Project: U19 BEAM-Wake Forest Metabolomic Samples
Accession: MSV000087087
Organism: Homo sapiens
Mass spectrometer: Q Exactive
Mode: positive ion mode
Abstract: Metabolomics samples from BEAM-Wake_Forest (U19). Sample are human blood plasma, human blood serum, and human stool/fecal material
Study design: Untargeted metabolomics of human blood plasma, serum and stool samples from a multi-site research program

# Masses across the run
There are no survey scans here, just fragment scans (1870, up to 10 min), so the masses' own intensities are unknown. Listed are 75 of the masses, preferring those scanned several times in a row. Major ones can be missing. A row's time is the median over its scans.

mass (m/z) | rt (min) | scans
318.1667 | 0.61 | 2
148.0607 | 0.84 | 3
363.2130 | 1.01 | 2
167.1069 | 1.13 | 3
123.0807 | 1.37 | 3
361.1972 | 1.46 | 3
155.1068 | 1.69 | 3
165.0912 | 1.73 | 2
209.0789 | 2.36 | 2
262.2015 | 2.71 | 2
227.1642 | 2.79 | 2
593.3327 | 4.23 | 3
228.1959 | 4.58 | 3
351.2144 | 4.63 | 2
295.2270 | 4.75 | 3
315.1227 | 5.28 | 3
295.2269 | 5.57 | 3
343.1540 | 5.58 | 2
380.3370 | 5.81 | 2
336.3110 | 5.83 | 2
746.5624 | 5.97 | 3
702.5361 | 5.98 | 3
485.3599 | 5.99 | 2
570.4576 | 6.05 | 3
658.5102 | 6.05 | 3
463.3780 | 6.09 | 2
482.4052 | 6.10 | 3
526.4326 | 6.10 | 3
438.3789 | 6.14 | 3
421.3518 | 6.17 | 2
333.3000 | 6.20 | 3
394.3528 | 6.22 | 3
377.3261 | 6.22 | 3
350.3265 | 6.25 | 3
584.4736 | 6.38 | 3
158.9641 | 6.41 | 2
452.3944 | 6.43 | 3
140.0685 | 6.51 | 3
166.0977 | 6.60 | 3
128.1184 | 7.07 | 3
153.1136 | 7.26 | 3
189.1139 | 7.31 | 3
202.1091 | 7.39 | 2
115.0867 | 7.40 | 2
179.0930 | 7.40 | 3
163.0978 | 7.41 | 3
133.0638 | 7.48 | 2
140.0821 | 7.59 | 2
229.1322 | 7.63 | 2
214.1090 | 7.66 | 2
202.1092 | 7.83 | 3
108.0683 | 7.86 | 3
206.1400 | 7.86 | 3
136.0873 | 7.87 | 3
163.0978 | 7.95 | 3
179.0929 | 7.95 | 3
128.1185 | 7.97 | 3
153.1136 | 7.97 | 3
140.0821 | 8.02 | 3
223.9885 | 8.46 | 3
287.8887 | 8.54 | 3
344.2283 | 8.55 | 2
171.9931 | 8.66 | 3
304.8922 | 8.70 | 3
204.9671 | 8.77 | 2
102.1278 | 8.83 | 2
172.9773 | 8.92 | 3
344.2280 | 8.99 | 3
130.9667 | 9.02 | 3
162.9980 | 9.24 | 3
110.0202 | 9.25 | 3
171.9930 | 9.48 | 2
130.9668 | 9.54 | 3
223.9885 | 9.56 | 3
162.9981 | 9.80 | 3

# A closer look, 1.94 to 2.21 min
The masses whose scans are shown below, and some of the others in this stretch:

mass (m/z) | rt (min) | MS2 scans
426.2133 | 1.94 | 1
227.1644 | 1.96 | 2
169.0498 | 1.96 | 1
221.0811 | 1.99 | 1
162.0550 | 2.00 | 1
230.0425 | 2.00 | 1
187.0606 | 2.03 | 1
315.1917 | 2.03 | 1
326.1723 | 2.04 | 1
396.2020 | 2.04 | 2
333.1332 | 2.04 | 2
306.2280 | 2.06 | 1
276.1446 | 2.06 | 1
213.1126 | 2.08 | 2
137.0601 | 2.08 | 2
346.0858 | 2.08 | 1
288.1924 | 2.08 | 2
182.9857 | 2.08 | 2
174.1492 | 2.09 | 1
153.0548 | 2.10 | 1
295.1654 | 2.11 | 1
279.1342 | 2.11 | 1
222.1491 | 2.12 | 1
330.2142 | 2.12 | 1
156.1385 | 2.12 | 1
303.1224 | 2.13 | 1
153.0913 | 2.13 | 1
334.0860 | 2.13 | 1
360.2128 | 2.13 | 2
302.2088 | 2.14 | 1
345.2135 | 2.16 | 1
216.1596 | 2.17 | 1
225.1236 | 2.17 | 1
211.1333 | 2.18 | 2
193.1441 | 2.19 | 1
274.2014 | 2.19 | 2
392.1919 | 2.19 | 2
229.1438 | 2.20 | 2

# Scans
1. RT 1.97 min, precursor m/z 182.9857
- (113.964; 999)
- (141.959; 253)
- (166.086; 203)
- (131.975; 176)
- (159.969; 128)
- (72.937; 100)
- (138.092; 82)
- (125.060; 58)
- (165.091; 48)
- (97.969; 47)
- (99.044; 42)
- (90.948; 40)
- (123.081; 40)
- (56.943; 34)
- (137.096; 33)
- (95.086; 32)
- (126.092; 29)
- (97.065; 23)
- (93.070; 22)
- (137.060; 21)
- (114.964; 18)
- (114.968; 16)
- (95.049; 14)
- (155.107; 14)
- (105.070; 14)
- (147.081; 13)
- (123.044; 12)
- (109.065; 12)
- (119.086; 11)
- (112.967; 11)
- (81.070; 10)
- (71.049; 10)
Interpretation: Reads as inorganic or metal-containing ion. (p = 0.80)

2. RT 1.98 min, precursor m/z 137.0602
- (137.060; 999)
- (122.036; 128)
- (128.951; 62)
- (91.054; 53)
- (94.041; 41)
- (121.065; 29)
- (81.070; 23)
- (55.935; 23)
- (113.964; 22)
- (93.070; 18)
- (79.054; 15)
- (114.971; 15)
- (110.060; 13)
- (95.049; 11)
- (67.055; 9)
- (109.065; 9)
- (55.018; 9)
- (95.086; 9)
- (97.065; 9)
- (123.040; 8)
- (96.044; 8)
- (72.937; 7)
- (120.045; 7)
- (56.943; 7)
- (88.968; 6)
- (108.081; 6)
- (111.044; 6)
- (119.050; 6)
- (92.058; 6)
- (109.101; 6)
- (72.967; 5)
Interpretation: Composition C8H9O2+; not identified further. (p = 0.98).
Assigned peaks: 55.018 C3H3O+ (C5H6O lost); 67.055 C5H7+ (C3H2O2 lost); 79.054 C6H7+ (C2H2O2 lost); 81.070 C6H9+ (C2O2 lost); 91.054 C7H7+ (CH2O2 lost); 93.070 C7H9+ (CO2 lost); 94.041 C6H6O+•; 95.049 C6H7O+ (C2H2O lost); 109.065 C7H9O+ (CO lost); 111.044 C6H7O2+ (C2H2 lost); 119.050 C8H7O+ (H2O lost); 122.036 C7H6O2+•; 137.060 C8H9O2+ (precursor)

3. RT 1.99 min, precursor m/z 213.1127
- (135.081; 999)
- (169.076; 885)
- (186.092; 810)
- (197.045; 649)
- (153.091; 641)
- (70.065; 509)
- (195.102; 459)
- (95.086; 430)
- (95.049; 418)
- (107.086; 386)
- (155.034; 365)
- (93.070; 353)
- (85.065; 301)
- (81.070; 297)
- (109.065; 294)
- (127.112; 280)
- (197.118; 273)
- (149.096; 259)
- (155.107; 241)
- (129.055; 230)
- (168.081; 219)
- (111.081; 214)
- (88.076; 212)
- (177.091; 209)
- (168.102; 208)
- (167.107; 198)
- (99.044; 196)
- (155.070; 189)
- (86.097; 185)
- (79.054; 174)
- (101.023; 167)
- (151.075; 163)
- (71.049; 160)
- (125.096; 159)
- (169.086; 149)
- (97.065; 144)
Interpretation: Neutral losses: H2O to 195.102, C2H4O2 to 153.091, C3H2O3 to 127.112, C5H8O4 to 81.070. Low-mass fragments fit 155.107 C9H15O2+, 155.070 C8H11O3+, 155.034 C7H7O4+, 153.091 C9H13O2+, 149.096 C10H13O+, 135.081 C9H11O+, 129.055 C6H9O3+, 127.112 C8H15O+, 125.096 C8H13O+, 111.081 C7H11O+, 109.065 C7H9O+, 107.086 C8H11+, 101.023 C4H5O3+, 99.044 C5H7O2+, 97.065 C6H9O+, 95.086 C7H11+, 95.049 C6H7O+, 93.070 C7H9+, 88.076 C4H10NO+, 85.065 C5H9O+, 81.070 C6H9+, 79.054 C6H7+, 71.049 C4H7O+, 70.065 C4H8N+. Possible markers: 70.065 (proline immonium).

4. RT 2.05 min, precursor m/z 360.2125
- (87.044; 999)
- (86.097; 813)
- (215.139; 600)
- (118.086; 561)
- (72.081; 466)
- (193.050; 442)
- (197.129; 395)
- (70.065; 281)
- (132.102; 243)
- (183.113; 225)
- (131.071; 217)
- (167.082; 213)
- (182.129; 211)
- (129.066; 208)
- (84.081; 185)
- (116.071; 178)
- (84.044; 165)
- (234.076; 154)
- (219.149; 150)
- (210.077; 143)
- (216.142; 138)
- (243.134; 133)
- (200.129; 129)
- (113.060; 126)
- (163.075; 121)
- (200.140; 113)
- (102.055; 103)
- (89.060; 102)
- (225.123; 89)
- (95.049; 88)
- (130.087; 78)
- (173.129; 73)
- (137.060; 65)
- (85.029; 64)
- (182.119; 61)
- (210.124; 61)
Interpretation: Best ion formula, uncertain: C16H30N3O6+. This scan alone may not settle the call. (p = 0.71).
Possible structures for C16H29N3O6 [M+H]+ (probability): Glu-Ile-Val, CCC(C)C(NC(=O)C(N)CCC(=O)O)C(=O)NC(C(=O)O)C(C)C, p=0.22; Glu-Leu-Val, CC(C)CC(NC(=O)C(N)CCC(=O)O)C(=O)NC(C(=O)O)C(C)C, p=0.05; not listed, p=0.73
Assigned peaks: 70.065 C4H8N+; 72.081 C4H10N+; 84.044 C4H6NO+; 84.081 C5H10N+; 85.029 C4H5O2+; 86.097 C5H12N+; 87.044 C4H7O2+; 89.060 C4H9O2+; 95.049 C6H7O+; 102.055 C4H8NO2+; 113.060 C6H9O2+; 116.071 C5H10NO2+; 118.086 C5H12NO2+; 129.066 C5H9N2O2+; 130.087 C6H12NO2+; 131.071 C6H11O3+; 132.102 C6H14NO2+; 137.060 C8H9O2+; 163.075 C10H11O2+; 167.082 C8H11N2O2+; 173.129 C8H17N2O2+; 182.119 C10H16NO2+; 182.129 C9H16N3O+; 183.113 C9H15N2O2+; 193.050 C10H9O4+; 197.129 C10H17N2O2+; 200.129 C10H18NO3+; 200.140 C9H18N3O2+; 210.124 C10H16N3O2+; 215.139 C10H19N2O3+; 219.149 C13H19N2O+; 225.123 C11H17N2O3+; 243.134 C11H19N2O4+

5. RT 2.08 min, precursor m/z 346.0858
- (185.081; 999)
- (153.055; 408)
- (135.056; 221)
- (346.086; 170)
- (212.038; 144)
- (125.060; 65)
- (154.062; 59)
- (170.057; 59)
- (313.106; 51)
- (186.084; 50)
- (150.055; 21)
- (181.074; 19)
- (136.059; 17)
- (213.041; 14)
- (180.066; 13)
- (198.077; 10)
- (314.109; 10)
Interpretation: Likely formula C16H15N3O4S ([M+H]+, ion C16H16N3O4S+).

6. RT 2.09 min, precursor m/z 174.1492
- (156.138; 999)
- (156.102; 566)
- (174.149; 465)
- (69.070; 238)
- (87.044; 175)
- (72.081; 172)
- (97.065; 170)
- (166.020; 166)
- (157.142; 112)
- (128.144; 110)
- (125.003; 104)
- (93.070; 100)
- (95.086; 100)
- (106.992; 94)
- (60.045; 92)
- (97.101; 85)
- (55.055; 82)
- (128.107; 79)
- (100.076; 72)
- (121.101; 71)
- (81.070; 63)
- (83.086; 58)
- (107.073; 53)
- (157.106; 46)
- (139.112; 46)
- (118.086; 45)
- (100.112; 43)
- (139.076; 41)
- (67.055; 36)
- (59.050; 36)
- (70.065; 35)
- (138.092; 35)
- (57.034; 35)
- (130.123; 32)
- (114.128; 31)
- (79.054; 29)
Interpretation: Composition C9H20NO2+; not identified further. (p = 1.00).
Possible structures for C9H19NO2 [M+H]+ (probability): 9-aminononanoic acid, NCCCCCCCCC(=O)O, p=0.19; not listed, p=0.81
Assigned peaks: 55.055 C4H7+; 60.045 C2H6NO+; 69.070 C5H9+; 72.081 C4H10N+; 81.070 C6H9+; 83.086 C6H11+ (C3H9NO2 lost); 87.044 C4H7O2+ (C5H13N lost); 93.070 C7H9+; 95.086 C7H11+; 97.065 C6H9O+; 97.101 C7H13+ (C2H7NO2 lost); 100.076 C5H10NO+ (C4H10O lost); 100.112 C6H14N+ (C3H6O2 lost); 118.086 C5H12NO2+ (C4H8 lost); 121.101 C9H13+ (2 H2O + NH3 lost); 128.107 C7H14NO+ (C2H6O lost); 128.144 C8H18N+ (CH2O2 lost); 139.112 C9H15O+ (H2O + NH3 lost); 156.138 C9H18NO+ (H2O lost); 174.149 C9H20NO2+ (precursor)

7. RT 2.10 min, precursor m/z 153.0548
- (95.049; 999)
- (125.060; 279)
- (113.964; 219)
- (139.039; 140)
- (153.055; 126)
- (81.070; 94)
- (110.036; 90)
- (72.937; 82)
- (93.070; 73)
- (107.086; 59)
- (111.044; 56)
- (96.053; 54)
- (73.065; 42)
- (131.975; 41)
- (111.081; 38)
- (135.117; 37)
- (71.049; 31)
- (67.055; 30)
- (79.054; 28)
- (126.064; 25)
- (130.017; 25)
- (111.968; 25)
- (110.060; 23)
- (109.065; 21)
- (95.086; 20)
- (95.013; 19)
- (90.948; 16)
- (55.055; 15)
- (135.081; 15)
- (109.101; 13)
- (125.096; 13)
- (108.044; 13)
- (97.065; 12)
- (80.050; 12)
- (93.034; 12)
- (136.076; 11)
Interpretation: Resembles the [M+H]+ spectrum of 3,4-Dimethoxy-5-hydroxybenzaldehyde (COc1cc(C=O)cc(O)c1OC, m/z 183.0652); the precursor differs by -CH2O. Ion C8H9O3+, neutral C8H8O3. Treat the relationship as a lead only.
Assigned peaks: 67.055 C5H7+ (C3H2O3 lost); 93.034 C6H5O+ (C2H4O2 lost); 95.013 C5H3O2+ (C3H6O lost); 95.049 C6H7O+ (C2H2O2 lost); 97.065 C6H9O+ (C2O2 lost); 111.044 C6H7O2+ (C2H2O lost); 125.060 C7H9O2+ (CO lost); 153.055 C8H9O3+ (precursor)

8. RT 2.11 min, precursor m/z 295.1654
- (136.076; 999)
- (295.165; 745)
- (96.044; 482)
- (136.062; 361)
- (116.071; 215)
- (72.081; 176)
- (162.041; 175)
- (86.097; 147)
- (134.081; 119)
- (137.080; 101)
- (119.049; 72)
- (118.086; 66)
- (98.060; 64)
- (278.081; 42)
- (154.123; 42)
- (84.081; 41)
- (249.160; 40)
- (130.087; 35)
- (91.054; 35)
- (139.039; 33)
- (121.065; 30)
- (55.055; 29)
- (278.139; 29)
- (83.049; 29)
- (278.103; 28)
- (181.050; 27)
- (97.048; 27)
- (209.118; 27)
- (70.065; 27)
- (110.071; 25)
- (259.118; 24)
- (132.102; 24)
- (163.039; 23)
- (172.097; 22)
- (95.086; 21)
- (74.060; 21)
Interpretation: Composition C15H23N2O4+; not identified further. (p = 1.00).
Assigned peaks: 72.081 C4H10N+; 84.081 C5H10N+; 86.097 C5H12N+; 96.044 C5H6NO+; 98.060 C5H8NO+; 116.071 C5H10NO2+; 118.086 C5H12NO2+; 119.049 C8H7O+; 134.081 C5H12NO3+; 136.076 C8H10NO+; 154.123 C9H16NO+; 295.165 C15H23N2O4+ (precursor)

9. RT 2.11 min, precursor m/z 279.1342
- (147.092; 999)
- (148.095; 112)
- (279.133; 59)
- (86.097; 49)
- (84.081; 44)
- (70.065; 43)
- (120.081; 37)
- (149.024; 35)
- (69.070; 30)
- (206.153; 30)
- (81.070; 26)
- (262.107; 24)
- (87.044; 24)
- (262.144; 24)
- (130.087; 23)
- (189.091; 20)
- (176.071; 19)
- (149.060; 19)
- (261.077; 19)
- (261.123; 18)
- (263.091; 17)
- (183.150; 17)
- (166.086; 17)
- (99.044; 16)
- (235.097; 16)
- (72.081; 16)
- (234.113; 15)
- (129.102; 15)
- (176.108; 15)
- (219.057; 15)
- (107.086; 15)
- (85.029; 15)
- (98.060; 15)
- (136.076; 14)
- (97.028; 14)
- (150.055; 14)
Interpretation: [M+H]+ of C14H18N2O4, probably alpha-ribazole, Cc1cc2ncn(C3OC(CO)C(O)C3O)c2cc1C. (p = 0.79). Class: Nucleoside and nucleotide analogues.
Possible structures for C14H18N2O4 [M+H]+ (probability): alpha-ribazole, Cc1cc2ncn(C3OC(CO)C(O)C3O)c2cc1C, p=0.79; not listed, p=0.21
Assigned peaks: 70.065 C4H8N+; 84.081 C5H10N+; 86.097 C5H12N+; 147.092 C9H11N2+; 279.133 C14H19N2O4+ (precursor)

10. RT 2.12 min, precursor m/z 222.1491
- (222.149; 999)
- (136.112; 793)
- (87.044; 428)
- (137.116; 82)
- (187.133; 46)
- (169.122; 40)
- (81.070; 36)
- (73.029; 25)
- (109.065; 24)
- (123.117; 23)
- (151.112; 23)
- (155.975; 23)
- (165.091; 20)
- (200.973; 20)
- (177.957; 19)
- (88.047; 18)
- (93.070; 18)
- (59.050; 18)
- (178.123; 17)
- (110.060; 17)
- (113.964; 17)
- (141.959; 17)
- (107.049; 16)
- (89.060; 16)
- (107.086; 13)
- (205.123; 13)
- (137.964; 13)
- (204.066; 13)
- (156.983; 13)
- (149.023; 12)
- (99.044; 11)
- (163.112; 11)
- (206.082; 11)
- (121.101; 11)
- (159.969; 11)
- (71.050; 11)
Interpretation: Best ion formula, uncertain: C13H20NO2+. (p = 0.72).
Assigned peaks: 81.070 C6H9+; 87.044 C4H7O2+; 136.112 C9H14N+ (C4H6O2 lost); 169.122 C10H17O2+ (C3H3N lost); 222.149 C13H20NO2+ (precursor)

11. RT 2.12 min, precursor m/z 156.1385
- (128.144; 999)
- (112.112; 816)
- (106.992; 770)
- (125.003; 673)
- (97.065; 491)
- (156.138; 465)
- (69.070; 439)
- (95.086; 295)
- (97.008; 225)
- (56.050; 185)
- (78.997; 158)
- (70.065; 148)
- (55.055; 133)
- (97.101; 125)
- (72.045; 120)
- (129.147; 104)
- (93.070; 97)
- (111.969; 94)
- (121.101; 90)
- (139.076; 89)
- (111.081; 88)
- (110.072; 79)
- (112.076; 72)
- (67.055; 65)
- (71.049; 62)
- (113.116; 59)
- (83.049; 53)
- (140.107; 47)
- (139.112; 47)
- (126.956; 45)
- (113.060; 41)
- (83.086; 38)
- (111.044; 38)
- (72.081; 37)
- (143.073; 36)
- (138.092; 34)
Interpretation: Composition C9H18NO+; not identified further. (p = 0.97).
Assigned peaks: 55.055 C4H7+; 56.050 C3H6N+; 67.055 C5H7+ (C4H11NO lost); 69.070 C5H9+ (C4H9NO lost); 70.065 C4H8N+ (C5H10O lost); 71.049 C4H7O+ (C5H11N lost); 72.045 C3H6NO+ (C6H12 lost); 83.049 C5H7O+ (C4H11N lost); 93.070 C7H9+; 95.086 C7H11+ (C2H7NO lost); 97.065 C6H9O+ (C3H9N lost); 97.101 C7H13+ (C2H5NO lost); 111.081 C7H11O+ (C2H7N lost); 112.076 C6H10NO+ (C3H8 lost); 112.112 C7H14N+ (C2H4O lost); 121.101 C9H13+ (H2O + NH3 lost); 128.144 C8H18N+ (CO lost); 139.112 C9H15O+ (NH3 lost); 140.107 C8H14NO+ (CH4 lost); 156.138 C9H18NO+ (precursor)

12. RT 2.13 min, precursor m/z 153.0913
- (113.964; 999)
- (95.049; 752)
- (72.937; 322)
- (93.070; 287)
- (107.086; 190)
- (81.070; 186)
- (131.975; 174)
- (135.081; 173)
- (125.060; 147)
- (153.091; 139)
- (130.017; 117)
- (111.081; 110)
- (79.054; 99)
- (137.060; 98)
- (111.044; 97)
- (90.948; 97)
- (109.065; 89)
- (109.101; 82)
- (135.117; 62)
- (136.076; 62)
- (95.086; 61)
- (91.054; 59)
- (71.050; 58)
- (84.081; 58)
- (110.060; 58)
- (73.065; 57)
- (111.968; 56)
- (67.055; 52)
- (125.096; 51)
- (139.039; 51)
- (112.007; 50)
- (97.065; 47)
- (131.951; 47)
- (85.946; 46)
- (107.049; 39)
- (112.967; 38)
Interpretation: Likely formula C9H12O2 ([M+H]+, ion C9H13O2+). (p = 0.78).
Assigned peaks: 67.055 C5H7+ (C4H6O2 lost); 71.050 C4H7O+ (C5H6O lost); 73.065 C4H9O+ (C5H4O lost); 79.054 C6H7+ (C3H6O2 lost); 81.070 C6H9+ (C3H4O2 lost); 91.054 C7H7+ (C2H6O2 lost); 93.070 C7H9+ (C2H4O2 lost); 95.049 C6H7O+ (C3H6O lost); 95.086 C7H11+ (C2H2O2 lost); 97.065 C6H9O+ (C3H4O lost); 107.086 C8H11+ (CH2O2 lost); 109.065 C7H9O+ (C2H4O lost); 109.101 C8H13+ (CO2 lost); 111.044 C6H7O2+ (C3H6 lost); 111.081 C7H11O+ (C2H2O lost); 125.060 C7H9O2+ (C2H4 lost); 125.096 C8H13O+ (CO lost); 135.081 C9H11O+ (H2O lost); 137.060 C8H9O2+ (CH4 lost); 153.091 C9H13O2+ (precursor)

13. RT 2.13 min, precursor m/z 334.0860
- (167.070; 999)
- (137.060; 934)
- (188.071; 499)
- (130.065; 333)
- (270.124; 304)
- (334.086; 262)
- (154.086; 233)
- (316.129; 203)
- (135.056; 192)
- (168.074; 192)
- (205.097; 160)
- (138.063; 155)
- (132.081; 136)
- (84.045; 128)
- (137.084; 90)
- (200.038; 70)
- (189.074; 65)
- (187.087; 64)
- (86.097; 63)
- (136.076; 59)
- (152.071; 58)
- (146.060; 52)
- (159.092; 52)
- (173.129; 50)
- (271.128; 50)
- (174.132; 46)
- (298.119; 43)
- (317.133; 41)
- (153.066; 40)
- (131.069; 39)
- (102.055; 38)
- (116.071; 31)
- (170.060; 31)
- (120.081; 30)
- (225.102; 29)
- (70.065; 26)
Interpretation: Ranked ion formulas (unconfirmed): C15H16N3O4S+, score 0.82. If right, neutral C15H15N3O4S, [M+H]+. Assuming C15H16N3O4S+: assigned product ions: 270.124 C15H16N3O2+, 205.097 C11H13N2O2+, 200.038 C8H10NO3S+, 188.071 C11H10NO2+, 187.087 C11H11N2O+, 167.070 C9H11O3+, 159.092 C10H11N2+, 154.086 C8H12NO2+, 153.066 C7H9N2O2+, 152.071 C8H10NO2+, 146.060 C9H8NO+, 137.060 C8H9O2+, 136.076 C8H10NO+, 135.056 C7H7N2O+, 132.081 C9H10N+, 130.065 C9H8N+, 84.045 C4H6NO+.

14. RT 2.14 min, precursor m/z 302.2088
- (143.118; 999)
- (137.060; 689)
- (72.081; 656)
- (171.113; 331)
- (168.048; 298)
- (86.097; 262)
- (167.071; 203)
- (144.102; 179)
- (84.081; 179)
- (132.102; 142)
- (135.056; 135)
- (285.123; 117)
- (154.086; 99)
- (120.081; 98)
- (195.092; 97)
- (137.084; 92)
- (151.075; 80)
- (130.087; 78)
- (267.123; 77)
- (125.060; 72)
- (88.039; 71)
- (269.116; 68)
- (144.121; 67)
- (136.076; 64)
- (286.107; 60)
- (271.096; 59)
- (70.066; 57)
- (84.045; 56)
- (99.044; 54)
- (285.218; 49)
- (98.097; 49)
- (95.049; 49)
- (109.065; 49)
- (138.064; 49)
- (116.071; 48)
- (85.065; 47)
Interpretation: Likely formula C14H27N3O4 ([M+H]+, ion C14H28N3O4+). (p = 0.88).
Possible structures for C14H27N3O4 [M+H]+ (probability): Ala-Val-Leu, CC(C)CC(NC(=O)C(NC(=O)C(C)N)C(C)C)C(=O)O, p=0.18; Ala-Val-Ile, CCC(C)C(NC(=O)C(NC(=O)C(C)N)C(C)C)C(=O)O, p=0.09; not listed, p=0.73
Assigned peaks: 70.066 C4H8N+; 72.081 C4H10N+; 84.045 C4H6NO+; 84.081 C5H10N+; 85.065 C5H9O+; 86.097 C5H12N+; 88.039 C3H6NO2+; 95.049 C6H7O+; 98.097 C6H12N+; 99.044 C5H7O2+; 109.065 C7H9O+; 116.071 C5H10NO2+; 120.081 C8H10N+; 125.060 C7H9O2+; 130.087 C6H12NO2+; 132.102 C6H14NO2+; 135.056 C7H7N2O+; 136.076 C8H10NO+; 137.060 C8H9O2+; 143.118 C7H15N2O+; 144.102 C7H14NO2+; 151.075 C9H11O2+; 154.086 C8H12NO2+; 171.113 C8H15N2O2+

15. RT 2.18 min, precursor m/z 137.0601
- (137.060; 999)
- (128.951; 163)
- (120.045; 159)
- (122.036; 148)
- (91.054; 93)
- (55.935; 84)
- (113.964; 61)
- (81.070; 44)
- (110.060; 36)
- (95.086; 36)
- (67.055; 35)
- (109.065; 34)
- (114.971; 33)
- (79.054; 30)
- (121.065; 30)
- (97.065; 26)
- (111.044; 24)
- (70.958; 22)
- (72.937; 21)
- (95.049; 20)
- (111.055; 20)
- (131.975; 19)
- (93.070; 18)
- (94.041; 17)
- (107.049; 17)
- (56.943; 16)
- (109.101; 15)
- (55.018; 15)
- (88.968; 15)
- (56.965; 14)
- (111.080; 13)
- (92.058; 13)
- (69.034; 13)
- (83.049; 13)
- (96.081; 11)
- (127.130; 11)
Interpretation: Composition C8H9O2+; not identified further.

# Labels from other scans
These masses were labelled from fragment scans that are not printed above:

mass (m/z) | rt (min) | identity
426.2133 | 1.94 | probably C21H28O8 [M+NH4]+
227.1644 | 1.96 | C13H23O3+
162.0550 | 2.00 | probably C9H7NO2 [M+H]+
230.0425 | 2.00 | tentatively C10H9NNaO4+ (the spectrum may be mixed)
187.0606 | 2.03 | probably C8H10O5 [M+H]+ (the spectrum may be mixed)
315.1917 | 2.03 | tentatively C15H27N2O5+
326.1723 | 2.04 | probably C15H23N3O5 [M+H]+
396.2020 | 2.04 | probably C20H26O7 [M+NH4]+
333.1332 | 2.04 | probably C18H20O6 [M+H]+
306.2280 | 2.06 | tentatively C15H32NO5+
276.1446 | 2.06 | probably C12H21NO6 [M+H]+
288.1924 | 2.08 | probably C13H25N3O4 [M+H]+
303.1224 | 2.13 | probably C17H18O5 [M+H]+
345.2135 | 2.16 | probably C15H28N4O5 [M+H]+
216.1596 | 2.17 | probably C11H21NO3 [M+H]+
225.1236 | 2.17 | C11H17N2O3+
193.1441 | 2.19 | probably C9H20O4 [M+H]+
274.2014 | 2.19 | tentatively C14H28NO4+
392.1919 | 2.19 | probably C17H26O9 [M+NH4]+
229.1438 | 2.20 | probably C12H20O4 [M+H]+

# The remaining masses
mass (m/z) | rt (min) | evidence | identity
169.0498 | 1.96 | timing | probably [M+H-H2O]+ of the molecule that gives 187.0606 (C8H10O5)
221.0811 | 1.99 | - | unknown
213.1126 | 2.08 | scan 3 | unknown
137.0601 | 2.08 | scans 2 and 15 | C8H9O2+
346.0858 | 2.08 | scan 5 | probably C16H15N3O4S [M+H]+
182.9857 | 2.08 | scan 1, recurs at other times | probably an inorganic or metal-containing ion (perhaps background, or a peak's tail)
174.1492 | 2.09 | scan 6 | C9H20NO2+
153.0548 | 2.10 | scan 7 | probably C8H8O3 [M+H]+
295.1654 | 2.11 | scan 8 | C15H23N2O4+
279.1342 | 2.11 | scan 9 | likely alpha-ribazole, C14H18N2O4 [M+H]+
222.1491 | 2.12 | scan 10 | tentatively C13H20NO2+
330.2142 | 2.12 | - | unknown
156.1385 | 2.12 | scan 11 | C9H18NO+
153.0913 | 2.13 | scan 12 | probably C9H12O2 [M+H]+
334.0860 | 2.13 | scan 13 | unknown
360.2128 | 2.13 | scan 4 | tentatively C16H30N3O6+
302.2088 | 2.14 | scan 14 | probably C14H27N3O4 [M+H]+
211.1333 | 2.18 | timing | probably [M+H-H2O]+ of the molecule that gives 229.1438 (C12H20O4)

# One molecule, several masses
- At 2.03 min, 2 masses probably come from one molecule, C8H10O5: 187.0606 [M+H]+ and 169.0498 [M+H-H2O]+.
- At 2.20 min, 2 masses probably come from one molecule, C12H20O4: 229.1438 [M+H]+ and 211.1333 [M+H-H2O]+.